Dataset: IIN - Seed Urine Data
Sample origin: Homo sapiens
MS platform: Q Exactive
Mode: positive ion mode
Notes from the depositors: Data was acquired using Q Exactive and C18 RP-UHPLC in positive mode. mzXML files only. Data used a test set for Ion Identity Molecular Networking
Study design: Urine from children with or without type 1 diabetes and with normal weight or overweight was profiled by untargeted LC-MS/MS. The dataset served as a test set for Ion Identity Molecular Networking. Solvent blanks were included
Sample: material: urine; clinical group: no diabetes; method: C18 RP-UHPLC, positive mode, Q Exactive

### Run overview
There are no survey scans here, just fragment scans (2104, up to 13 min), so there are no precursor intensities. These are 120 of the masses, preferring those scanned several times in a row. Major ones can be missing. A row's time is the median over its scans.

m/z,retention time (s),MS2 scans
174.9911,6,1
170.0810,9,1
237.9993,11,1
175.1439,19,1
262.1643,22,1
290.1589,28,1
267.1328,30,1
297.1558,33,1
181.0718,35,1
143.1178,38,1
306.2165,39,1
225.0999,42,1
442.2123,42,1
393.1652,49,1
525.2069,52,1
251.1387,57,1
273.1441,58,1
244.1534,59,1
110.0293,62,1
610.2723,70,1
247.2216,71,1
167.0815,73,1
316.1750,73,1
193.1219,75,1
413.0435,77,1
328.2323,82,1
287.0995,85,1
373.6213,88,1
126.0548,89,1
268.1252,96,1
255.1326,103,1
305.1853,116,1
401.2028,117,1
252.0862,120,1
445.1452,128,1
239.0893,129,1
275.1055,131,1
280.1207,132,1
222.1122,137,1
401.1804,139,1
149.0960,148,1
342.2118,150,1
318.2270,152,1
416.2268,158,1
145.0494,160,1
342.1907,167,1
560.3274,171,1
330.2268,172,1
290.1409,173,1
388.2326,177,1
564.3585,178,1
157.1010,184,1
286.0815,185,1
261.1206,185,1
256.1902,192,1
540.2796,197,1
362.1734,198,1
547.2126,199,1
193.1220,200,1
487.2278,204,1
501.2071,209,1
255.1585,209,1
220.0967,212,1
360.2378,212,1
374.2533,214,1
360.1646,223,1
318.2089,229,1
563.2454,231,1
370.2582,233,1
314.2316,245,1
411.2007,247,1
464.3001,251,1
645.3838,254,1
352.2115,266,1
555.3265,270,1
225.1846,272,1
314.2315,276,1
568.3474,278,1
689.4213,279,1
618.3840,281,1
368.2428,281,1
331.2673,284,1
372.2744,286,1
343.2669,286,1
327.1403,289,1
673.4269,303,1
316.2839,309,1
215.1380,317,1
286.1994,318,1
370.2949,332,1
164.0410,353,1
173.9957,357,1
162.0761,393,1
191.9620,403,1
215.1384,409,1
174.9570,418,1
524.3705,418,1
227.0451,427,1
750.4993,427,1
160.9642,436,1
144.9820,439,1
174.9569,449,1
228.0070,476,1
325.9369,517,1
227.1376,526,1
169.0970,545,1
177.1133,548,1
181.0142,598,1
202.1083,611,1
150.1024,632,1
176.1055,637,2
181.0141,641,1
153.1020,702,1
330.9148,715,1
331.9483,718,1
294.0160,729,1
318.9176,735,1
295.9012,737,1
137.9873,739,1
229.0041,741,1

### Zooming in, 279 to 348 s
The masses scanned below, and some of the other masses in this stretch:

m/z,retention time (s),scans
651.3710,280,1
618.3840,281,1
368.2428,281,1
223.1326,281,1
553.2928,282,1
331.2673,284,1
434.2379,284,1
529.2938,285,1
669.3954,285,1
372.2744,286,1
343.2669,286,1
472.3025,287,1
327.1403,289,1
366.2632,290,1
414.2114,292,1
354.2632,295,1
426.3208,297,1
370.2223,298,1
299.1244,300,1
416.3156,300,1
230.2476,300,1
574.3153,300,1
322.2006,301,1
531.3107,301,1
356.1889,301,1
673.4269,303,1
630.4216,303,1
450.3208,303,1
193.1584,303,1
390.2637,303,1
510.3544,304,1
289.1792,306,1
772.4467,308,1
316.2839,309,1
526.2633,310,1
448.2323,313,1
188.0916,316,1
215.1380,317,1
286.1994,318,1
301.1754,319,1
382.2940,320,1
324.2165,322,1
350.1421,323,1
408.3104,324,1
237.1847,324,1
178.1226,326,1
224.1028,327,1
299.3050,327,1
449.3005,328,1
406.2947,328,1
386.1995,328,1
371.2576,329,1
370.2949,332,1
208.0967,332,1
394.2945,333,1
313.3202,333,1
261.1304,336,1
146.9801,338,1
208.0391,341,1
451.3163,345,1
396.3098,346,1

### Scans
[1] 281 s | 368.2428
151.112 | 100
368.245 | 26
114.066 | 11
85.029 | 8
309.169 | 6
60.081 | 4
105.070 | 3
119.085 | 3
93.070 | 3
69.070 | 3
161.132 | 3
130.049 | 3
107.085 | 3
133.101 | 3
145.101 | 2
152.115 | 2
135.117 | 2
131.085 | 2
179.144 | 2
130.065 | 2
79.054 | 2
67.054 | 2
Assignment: Composition C20H34NO5+; not identified further. Confidence 0.98.
Assigned peaks: 85.029 C4H5O2+; 151.112 C10H15O+; 309.169 C17H25O5+ (C3H9N lost); 368.245 C20H34NO5+ (precursor)

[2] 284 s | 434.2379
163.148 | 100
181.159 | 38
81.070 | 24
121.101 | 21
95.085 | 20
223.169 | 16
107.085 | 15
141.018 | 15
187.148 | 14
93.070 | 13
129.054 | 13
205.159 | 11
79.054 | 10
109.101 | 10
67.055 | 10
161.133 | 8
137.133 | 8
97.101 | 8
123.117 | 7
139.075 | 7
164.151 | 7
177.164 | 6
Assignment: Best ion formula, uncertain: C20H36NO9+. Confidence 0.76.
Assigned peaks: 67.055 C5H7+; 79.054 C6H7+; 81.070 C6H9+; 93.070 C7H9+; 95.085 C7H11+; 97.101 C7H13+; 107.085 C8H11+; 109.101 C8H13+; 121.101 C9H13+; 123.117 C9H15+; 129.054 C6H9O3+; 137.133 C10H17+; 139.075 C8H11O2+; 141.018 C6H5O4+; 161.133 C12H17+; 163.148 C12H19+; 177.164 C13H21+; 181.159 C12H21O+; 187.148 C14H19+; 205.159 C14H21O+; 223.169 C14H23O2+

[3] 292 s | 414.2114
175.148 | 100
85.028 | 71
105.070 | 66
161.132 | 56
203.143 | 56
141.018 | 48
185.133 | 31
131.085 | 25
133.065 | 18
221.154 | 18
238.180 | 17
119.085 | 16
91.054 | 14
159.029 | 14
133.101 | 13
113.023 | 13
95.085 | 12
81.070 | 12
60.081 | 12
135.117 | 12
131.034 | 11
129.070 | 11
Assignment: Best ion formula, uncertain: C20H32NO8+. Confidence 0.89.
Assigned peaks: 81.070 C6H9+; 85.028 C4H5O2+; 91.054 C7H7+; 95.085 C7H11+; 105.070 C8H9+; 113.023 C5H5O3+; 119.085 C9H11+; 129.070 C10H9+; 131.034 C5H7O4+; 131.085 C10H11+; 133.065 C9H9O+; 133.101 C10H13+; 135.117 C10H15+; 141.018 C6H5O4+; 159.029 C6H7O5+; 161.132 C12H17+; 175.148 C13H19+; 185.133 C14H17+; 203.143 C14H19O+; 221.154 C14H21O2+; 238.180 C14H24NO2+

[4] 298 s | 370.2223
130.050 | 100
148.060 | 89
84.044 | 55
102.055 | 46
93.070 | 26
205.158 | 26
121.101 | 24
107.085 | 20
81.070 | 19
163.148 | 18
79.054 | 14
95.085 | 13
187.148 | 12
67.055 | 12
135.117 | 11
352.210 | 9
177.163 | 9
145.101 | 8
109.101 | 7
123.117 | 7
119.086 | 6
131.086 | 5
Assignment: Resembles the [M+H]+ spectrum of 3-hydroxytetradecanoyl glutamic acid (CCCCCCCCCCCC(O)CC(=O)NC(CCC(=O)O)C(=O)O, m/z 374.2537); the precursor differs by -H4. Formula C19H31NO6, [M+H]+. Reads as four fewer hydrogens (two more double bonds or rings). The link is tentative.
Assigned peaks: 67.055 C5H7+; 79.054 C6H7+; 81.070 C6H9+; 84.044 C4H6NO+; 93.070 C7H9+; 95.085 C7H11+; 102.055 C4H8NO2+; 107.085 C8H11+; 109.101 C8H13+; 119.086 C9H11+; 121.101 C9H13+; 123.117 C9H15+; 130.050 C5H8NO3+; 131.086 C10H11+; 135.117 C10H15+; 145.101 C11H13+; 148.060 C5H10NO4+; 187.148 C14H19+; 205.158 C14H21O+; 352.210 C19H30NO5+ (H2O lost)

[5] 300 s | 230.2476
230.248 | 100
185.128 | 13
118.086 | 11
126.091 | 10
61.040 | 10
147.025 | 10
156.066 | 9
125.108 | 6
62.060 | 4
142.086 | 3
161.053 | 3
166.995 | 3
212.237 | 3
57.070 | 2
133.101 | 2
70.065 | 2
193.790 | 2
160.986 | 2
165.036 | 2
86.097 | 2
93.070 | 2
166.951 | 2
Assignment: C14H32NO+; most likely C14H31NO as [M+H]+. No structure assigned.

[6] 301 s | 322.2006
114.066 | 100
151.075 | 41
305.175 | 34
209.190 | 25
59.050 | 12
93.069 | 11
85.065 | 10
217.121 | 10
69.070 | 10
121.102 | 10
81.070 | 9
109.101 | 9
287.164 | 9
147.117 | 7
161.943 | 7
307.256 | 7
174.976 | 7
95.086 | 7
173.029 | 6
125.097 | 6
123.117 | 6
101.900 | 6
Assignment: Best ion formula, uncertain: C18H28NO4+. Confidence 0.79.
Assigned peaks: 59.050 C3H7O+; 69.070 C5H9+; 81.070 C6H9+; 85.065 C5H9O+; 93.069 C7H9+; 95.086 C7H11+; 109.101 C8H13+; 121.102 C9H13+; 123.117 C9H15+; 125.097 C8H13O+; 147.117 C11H15+; 151.075 C9H11O2+; 209.190 C14H25O+; 217.121 C14H17O2+; 287.164 C18H23O3+ (H2O + NH3 lost); 305.175 C18H25O4+ (NH3 lost)

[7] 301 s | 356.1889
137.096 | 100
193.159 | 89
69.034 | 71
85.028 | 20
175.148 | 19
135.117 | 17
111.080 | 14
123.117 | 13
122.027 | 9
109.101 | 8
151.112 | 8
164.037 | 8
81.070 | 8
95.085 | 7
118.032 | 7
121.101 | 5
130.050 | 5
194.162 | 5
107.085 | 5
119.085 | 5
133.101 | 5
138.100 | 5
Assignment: Best formula C18H29NO4S as [M+H]+; not identified further.
Assigned peaks: 69.034 C4H5O+; 81.070 C6H9+; 85.028 C4H5O2+; 95.085 C7H11+; 107.085 C8H11+; 109.101 C8H13+; 111.080 C7H11O+; 118.032 C4H8NOS+; 119.085 C9H11+; 121.101 C9H13+; 122.027 C3H8NO2S+; 123.117 C9H15+; 130.050 C5H8NO3+; 133.101 C10H13+; 135.117 C10H15+; 137.096 C9H13O+; 151.112 C10H15O+; 164.037 C5H10NO3S+; 175.148 C13H19+; 193.159 C13H21O+

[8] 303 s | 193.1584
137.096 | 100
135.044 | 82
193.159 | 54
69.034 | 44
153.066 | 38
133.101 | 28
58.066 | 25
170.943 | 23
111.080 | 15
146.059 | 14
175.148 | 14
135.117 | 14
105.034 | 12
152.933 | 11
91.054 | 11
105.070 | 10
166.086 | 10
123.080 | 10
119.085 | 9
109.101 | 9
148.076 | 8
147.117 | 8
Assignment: C13H21O+; most likely C13H20O as [M+H]+. No structure assigned. Confidence 0.94.
Possible structures for C13H20O [M+H]+ (probability): Damascone, CC=CC(=O)C1=C(C)CCCC1(C)C: 0.13; Ionone, CC(=O)C=CC1C(C)=CCCC1(C)C: 0.08; other: 0.79
Assigned peaks: 69.034 C4H5O+; 91.054 C7H7+; 105.070 C8H9+ (C5H12O lost); 109.101 C8H13+ (C5H8O lost); 111.080 C7H11O+ (C6H10 lost); 119.085 C9H11+ (C4H10O lost); 123.080 C8H11O+ (C5H10 lost); 133.101 C10H13+ (C3H8O lost); 135.117 C10H15+ (C3H6O lost); 137.096 C9H13O+ (C4H8 lost); 147.117 C11H15+ (C2H6O lost); 175.148 C13H19+ (H2O lost); 193.159 C13H21O+ (precursor)

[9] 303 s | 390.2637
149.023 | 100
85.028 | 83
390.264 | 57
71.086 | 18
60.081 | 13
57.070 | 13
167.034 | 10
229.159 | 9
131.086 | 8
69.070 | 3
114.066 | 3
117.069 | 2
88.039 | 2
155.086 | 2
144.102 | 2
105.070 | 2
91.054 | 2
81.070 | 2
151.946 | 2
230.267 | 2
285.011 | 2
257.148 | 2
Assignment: Composition C23H36NO4+; not identified further. Confidence 0.99. Class: Fatty Acyls.
Assigned peaks: 57.070 C4H9+; 60.081 C3H10N+; 71.086 C5H11+; 85.028 C4H5O2+; 131.086 C10H11+; 149.023 C8H5O3+; 167.034 C8H7O4+; 229.159 C16H21O+; 390.264 C23H36NO4+ (precursor)

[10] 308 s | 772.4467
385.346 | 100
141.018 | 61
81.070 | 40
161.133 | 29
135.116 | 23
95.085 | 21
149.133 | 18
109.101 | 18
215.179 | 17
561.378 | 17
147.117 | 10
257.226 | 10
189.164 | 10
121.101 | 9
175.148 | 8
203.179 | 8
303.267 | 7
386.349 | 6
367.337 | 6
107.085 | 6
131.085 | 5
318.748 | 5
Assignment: C39H66NO14+; most likely C39H62O14 as [M+NH4]+. No structure assigned. Confidence 0.92. Class: Steroids and steroid derivatives.
Assigned peaks: 81.070 C6H9+; 95.085 C7H11+; 107.085 C8H11+; 109.101 C8H13+; 121.101 C9H13+; 131.085 C10H11+; 135.116 C10H15+; 141.018 C6H5O4+; 147.117 C11H15+; 149.133 C11H17+; 161.133 C12H17+; 175.148 C13H19+; 189.164 C14H21+; 203.179 C15H23+; 215.179 C16H23+; 257.226 C19H29+; 303.267 C21H35O+; 367.337 C27H43+; 385.346 C27H45O+; 561.378 C33H53O7+

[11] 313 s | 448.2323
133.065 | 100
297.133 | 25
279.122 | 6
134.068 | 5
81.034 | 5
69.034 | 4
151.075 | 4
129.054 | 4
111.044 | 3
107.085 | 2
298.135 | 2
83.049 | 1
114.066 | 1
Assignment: C24H34NO7+; most likely C24H30O7 as [M+NH4]+. No structure assigned. Confidence 0.91. Class: Benzene and substituted derivatives.
Assigned peaks: 69.034 C4H5O+; 81.034 C5H5O+; 133.065 C9H9O+; 279.122 C15H19O5+; 297.133 C15H21O6+

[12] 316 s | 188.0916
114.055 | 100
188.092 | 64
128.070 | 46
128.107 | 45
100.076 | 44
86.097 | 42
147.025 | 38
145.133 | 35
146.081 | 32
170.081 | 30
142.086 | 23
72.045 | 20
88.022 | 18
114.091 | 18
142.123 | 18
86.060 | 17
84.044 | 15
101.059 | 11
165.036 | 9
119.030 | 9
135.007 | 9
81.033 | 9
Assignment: C8H14NO4+; most likely C8H13NO4 as [M+H]+. No structure assigned. Confidence 0.78.
Assigned peaks: 72.045 C3H6NO+; 81.033 C5H5O+; 84.044 C4H6NO+; 86.060 C4H8NO+; 86.097 C5H12N+; 100.076 C5H10NO+ (C3H4O3 lost); 101.059 C5H9O2+ (C3H5NO2 lost); 114.055 C5H8NO2+ (C3H6O2 lost); 114.091 C6H12NO+ (C2H2O3 lost); 128.070 C6H10NO2+ (C2H4O2 lost); 142.086 C7H12NO2+ (CH2O2 lost); 146.081 C6H12NO3+ (C2H2O lost); 170.081 C8H12NO3+ (H2O lost); 188.092 C8H14NO4+ (precursor)

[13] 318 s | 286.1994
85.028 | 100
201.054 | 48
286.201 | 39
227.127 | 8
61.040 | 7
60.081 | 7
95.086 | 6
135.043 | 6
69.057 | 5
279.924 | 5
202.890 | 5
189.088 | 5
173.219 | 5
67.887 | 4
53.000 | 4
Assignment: Fragments with one fitting formula: 95.086 C7H11+, 85.028 C4H5O2+, 60.081 C3H10N+. Possible markers: 85.028 (the acylcarnitine marker).

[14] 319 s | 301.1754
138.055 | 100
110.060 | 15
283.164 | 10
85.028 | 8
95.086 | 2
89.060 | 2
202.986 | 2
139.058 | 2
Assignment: Composition C14H25N2O5+; not identified further. Confidence 0.98.
Assigned peaks: 85.028 C4H5O2+; 110.060 C6H8NO+; 138.055 C7H8NO2+; 283.164 C14H23N2O4+ (H2O lost)

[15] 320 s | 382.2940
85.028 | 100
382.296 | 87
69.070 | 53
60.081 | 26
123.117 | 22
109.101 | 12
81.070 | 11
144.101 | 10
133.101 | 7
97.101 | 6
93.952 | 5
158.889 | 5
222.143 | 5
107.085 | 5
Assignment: Composition C22H40NO4+; not identified further. Confidence 1.00.
Assigned peaks: 60.081 C3H10N+; 69.070 C5H9+; 81.070 C6H9+; 85.028 C4H5O2+; 97.101 C7H13+; 107.085 C8H11+; 109.101 C8H13+; 123.117 C9H15+; 133.101 C10H13+; 144.101 C7H14NO2+; 382.296 C22H40NO4+ (precursor)

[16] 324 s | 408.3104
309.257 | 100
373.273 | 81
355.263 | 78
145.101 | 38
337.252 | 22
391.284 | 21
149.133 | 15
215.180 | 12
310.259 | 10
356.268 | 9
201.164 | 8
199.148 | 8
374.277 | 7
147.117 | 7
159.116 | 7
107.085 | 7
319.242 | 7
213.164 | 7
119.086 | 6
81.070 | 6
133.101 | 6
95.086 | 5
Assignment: [M+NH4]+ of C24H38O4. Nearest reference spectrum 12-Ketolithocholic acid, CC(CCC(=O)O)C1CCC2C3CCC4CC(O)CCC4(C)C3CC(=O)C12C; the fit is partial, so an isomer is as likely. (Steroids and steroid derivatives).
Assigned peaks: 81.070 C6H9+; 95.086 C7H11+; 107.085 C8H11+; 119.086 C9H11+; 133.101 C10H13+; 145.101 C11H13+; 147.117 C11H15+; 149.133 C11H17+; 159.116 C12H15+; 199.148 C15H19+; 201.164 C15H21+; 213.164 C16H21+; 215.180 C16H23+; 309.257 C23H33+; 337.252 C24H33O+; 355.263 C24H35O2+ (2 H2O + NH3 lost); 373.273 C24H37O3+ (H2O + NH3 lost); 391.284 C24H39O4+ (NH3 lost)

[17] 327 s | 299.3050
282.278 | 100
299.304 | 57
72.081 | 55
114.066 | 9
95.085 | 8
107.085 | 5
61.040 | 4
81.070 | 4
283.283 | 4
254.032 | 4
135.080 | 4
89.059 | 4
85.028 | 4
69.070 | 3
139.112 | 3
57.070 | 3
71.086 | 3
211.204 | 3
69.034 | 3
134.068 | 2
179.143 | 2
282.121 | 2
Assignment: C18H39N2O+; most likely C18H38N2O as [M+H]+. No structure assigned. Confidence 0.96. Class: Fatty Acyls.
Assigned peaks: 72.081 C4H10N+; 81.070 C6H9+; 95.085 C7H11+; 107.085 C8H11+; 282.278 C18H36NO+ (NH3 lost); 299.304 C18H39N2O+ (precursor)

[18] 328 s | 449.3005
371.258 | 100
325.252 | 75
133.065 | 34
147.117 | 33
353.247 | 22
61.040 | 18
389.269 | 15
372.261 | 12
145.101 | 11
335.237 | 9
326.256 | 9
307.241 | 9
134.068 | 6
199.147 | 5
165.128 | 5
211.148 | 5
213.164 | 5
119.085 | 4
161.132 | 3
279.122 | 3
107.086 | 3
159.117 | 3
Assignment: Tentative formulas, best first: C25H41N2O5+, score 0.74. Assuming C25H41N2O5+: assigned product ions: 389.269 C24H37O4+, 371.258 C24H35O3+, 353.247 C24H33O2+, 335.237 C24H31O+, 325.252 C23H33O+, 307.241 C23H31+, 213.164 C16H21+, 211.148 C16H19+, 199.147 C15H19+, 165.128 C11H17O+, 147.117 C11H15+, 145.101 C11H13+, 133.065 C9H9O+.

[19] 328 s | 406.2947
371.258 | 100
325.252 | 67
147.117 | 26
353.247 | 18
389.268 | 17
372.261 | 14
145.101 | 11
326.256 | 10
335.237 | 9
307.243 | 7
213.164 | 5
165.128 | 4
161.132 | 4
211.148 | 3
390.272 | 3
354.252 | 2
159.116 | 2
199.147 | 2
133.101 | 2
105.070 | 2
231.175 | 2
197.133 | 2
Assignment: Composition C24H40NO4+; not identified further. Confidence 1.00. Class: Steroids and steroid derivatives.
Assigned peaks: 145.101 C11H13+; 147.117 C11H15+; 165.128 C11H17O+; 213.164 C16H21+; 307.243 C23H31+; 325.252 C23H33O+; 335.237 C24H31O+; 353.247 C24H33O2+ (2 H2O + NH3 lost); 371.258 C24H35O3+ (H2O + NH3 lost); 389.268 C24H37O4+ (NH3 lost)

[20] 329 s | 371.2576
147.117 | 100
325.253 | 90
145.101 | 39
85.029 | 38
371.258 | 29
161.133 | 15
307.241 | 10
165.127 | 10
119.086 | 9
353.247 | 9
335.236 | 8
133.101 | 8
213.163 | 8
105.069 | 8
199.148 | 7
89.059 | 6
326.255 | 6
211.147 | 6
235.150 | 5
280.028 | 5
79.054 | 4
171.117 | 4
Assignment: Composition C24H35O3+; not identified further. Confidence 1.00.
Assigned peaks: 79.054 C6H7+; 85.029 C4H5O2+; 105.069 C8H9+; 119.086 C9H11+; 133.101 C10H13+; 145.101 C11H13+; 147.117 C11H15+; 161.133 C12H17+; 165.127 C11H17O+; 171.117 C13H15+; 199.148 C15H19+; 211.147 C16H19+; 213.163 C16H21+; 307.241 C23H31+ (CH2O2 + H2O lost); 325.253 C23H33O+ (CH2O2 lost); 335.236 C24H31O+ (2 H2O lost); 353.247 C24H33O2+ (H2O lost); 371.258 C24H35O3+ (precursor)

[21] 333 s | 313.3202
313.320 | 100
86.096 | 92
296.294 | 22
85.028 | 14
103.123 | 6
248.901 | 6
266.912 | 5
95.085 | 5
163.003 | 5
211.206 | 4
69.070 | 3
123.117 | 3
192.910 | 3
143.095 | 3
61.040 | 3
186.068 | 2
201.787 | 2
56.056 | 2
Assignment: [M+H]+ of C19H40N2O; a weak lead is N-(5-aminopentyl)tetradecanamide, CCCCCCCCCCCCCC(=O)NCCCCCN or something close to it. This structure is predicted, not taken from a compound database. Confidence 0.76. Class: Fatty Acyls.
Assigned peaks: 86.096 C5H12N+; 95.085 C7H11+; 103.123 C5H15N2+; 211.206 C14H27O+; 296.294 C19H38NO+ (NH3 lost); 313.320 C19H41N2O+ (precursor)

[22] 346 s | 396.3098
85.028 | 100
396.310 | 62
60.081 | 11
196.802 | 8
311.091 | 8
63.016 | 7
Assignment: Composition C23H42NO4+; not identified further. Confidence 0.97. Class: Fatty Acyls.
Assigned peaks: 60.081 C3H10N+; 85.028 C4H5O2+; 396.310 C23H42NO4+ (precursor)

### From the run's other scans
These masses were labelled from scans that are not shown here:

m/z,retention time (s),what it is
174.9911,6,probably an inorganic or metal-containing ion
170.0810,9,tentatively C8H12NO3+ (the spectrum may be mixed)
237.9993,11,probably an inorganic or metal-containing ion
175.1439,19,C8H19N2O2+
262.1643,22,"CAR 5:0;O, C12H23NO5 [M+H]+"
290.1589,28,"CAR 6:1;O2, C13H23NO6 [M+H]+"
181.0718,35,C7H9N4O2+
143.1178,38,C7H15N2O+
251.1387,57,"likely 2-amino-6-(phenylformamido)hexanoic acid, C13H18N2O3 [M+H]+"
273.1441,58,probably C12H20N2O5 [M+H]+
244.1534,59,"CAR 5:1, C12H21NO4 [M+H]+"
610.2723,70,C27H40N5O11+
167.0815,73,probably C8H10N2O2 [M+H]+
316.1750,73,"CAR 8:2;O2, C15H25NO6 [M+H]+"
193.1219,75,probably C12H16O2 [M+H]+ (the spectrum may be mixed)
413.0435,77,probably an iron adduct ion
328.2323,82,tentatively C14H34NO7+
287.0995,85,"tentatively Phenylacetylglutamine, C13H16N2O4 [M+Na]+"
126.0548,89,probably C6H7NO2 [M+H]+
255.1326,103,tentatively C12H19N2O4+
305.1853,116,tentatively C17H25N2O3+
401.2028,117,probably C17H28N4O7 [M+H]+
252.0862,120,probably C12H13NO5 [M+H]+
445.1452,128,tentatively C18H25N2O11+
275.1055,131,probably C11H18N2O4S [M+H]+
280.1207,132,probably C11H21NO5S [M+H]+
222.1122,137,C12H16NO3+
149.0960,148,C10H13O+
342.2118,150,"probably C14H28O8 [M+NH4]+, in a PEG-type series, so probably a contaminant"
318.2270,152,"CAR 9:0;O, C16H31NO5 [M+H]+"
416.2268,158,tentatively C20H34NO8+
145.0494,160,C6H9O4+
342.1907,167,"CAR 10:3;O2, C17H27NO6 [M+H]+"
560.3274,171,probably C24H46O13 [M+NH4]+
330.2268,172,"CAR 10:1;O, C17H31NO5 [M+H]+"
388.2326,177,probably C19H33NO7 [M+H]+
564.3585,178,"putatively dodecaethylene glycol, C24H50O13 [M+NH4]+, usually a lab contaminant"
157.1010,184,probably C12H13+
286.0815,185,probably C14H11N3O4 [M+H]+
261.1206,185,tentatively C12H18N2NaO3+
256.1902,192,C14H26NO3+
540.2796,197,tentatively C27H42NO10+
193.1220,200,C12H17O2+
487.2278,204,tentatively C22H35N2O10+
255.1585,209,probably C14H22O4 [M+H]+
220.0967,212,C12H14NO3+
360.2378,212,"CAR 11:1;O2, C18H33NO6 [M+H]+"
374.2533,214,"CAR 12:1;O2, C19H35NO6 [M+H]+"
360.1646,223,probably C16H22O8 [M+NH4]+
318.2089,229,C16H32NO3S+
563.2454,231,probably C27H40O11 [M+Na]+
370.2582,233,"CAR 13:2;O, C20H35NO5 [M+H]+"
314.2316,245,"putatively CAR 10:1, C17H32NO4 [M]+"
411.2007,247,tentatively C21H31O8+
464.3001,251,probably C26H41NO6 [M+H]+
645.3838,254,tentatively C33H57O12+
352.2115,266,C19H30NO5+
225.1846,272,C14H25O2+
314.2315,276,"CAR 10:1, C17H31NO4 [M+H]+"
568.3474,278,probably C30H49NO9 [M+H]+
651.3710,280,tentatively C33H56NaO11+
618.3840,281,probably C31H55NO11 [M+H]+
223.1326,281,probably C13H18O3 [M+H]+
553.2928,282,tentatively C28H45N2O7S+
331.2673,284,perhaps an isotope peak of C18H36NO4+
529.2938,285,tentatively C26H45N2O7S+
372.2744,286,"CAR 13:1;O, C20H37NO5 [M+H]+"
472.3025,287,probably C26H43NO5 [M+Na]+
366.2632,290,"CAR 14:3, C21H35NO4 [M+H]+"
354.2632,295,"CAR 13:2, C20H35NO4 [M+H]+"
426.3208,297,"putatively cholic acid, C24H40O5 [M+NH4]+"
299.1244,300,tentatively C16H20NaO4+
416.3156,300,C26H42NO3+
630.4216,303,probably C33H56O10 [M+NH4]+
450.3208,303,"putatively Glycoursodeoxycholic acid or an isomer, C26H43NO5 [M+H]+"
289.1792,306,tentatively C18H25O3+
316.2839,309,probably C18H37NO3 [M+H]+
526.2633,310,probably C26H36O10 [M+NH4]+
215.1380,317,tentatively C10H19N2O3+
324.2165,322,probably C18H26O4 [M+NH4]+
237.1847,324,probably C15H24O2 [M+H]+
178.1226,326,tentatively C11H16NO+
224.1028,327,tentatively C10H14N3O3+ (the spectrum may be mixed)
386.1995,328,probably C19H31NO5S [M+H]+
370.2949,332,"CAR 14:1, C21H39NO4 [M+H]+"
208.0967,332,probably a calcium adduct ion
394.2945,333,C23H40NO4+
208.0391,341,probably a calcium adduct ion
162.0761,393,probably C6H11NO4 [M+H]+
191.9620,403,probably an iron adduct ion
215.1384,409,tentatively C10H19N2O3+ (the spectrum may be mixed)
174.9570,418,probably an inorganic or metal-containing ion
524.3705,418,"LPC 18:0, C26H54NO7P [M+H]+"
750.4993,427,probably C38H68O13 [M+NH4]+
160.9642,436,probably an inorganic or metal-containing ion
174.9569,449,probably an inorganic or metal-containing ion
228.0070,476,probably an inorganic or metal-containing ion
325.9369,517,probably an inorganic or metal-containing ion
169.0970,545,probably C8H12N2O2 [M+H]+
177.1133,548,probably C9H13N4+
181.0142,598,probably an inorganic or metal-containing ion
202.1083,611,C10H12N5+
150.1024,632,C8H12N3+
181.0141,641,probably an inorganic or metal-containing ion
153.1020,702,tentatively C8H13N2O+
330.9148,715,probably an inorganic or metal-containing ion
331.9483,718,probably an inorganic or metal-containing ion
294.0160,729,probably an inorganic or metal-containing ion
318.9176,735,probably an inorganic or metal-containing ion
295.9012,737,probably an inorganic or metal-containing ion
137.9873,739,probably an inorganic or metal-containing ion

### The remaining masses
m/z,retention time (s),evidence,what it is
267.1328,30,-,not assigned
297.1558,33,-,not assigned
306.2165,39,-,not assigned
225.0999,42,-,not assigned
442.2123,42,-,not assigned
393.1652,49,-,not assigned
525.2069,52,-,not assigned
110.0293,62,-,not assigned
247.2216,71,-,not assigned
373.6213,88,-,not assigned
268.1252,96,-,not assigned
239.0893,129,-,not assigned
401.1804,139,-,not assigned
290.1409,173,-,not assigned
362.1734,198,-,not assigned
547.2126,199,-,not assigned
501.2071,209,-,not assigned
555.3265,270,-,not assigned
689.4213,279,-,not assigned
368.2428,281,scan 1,C20H34NO5+
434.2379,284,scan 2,tentatively C20H36NO9+
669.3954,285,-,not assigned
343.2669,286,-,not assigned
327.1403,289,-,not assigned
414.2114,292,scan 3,tentatively C20H32NO8+
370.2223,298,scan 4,probably C19H31NO6 [M+H]+
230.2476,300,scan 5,probably C14H31NO [M+H]+
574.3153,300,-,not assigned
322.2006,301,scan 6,tentatively C18H28NO4+
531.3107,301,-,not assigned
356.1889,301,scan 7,probably C18H29NO4S [M+H]+
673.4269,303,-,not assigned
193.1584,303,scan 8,probably C13H20O [M+H]+
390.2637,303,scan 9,C23H36NO4+
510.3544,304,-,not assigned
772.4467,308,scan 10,probably C39H62O14 [M+NH4]+
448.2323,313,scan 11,probably C24H30O7 [M+NH4]+
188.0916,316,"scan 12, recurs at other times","probably C8H13NO4 [M+H]+ (perhaps background, or a peak's tail)"
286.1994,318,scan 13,not assigned
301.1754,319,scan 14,C14H25N2O5+
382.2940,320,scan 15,C22H40NO4+
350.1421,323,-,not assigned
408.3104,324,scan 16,"tentatively 12-Ketolithocholic acid or an isomer, C24H38O4 [M+NH4]+"
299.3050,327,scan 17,probably C18H38N2O [M+H]+
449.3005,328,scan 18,not assigned
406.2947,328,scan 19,C24H40NO4+
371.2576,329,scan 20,C24H35O3+
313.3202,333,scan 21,"tentatively N-(5-aminopentyl)tetradecanamide or an isomer, C19H40N2O [M+H]+"
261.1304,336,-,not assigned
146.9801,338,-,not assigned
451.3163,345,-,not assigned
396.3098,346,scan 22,C23H42NO4+
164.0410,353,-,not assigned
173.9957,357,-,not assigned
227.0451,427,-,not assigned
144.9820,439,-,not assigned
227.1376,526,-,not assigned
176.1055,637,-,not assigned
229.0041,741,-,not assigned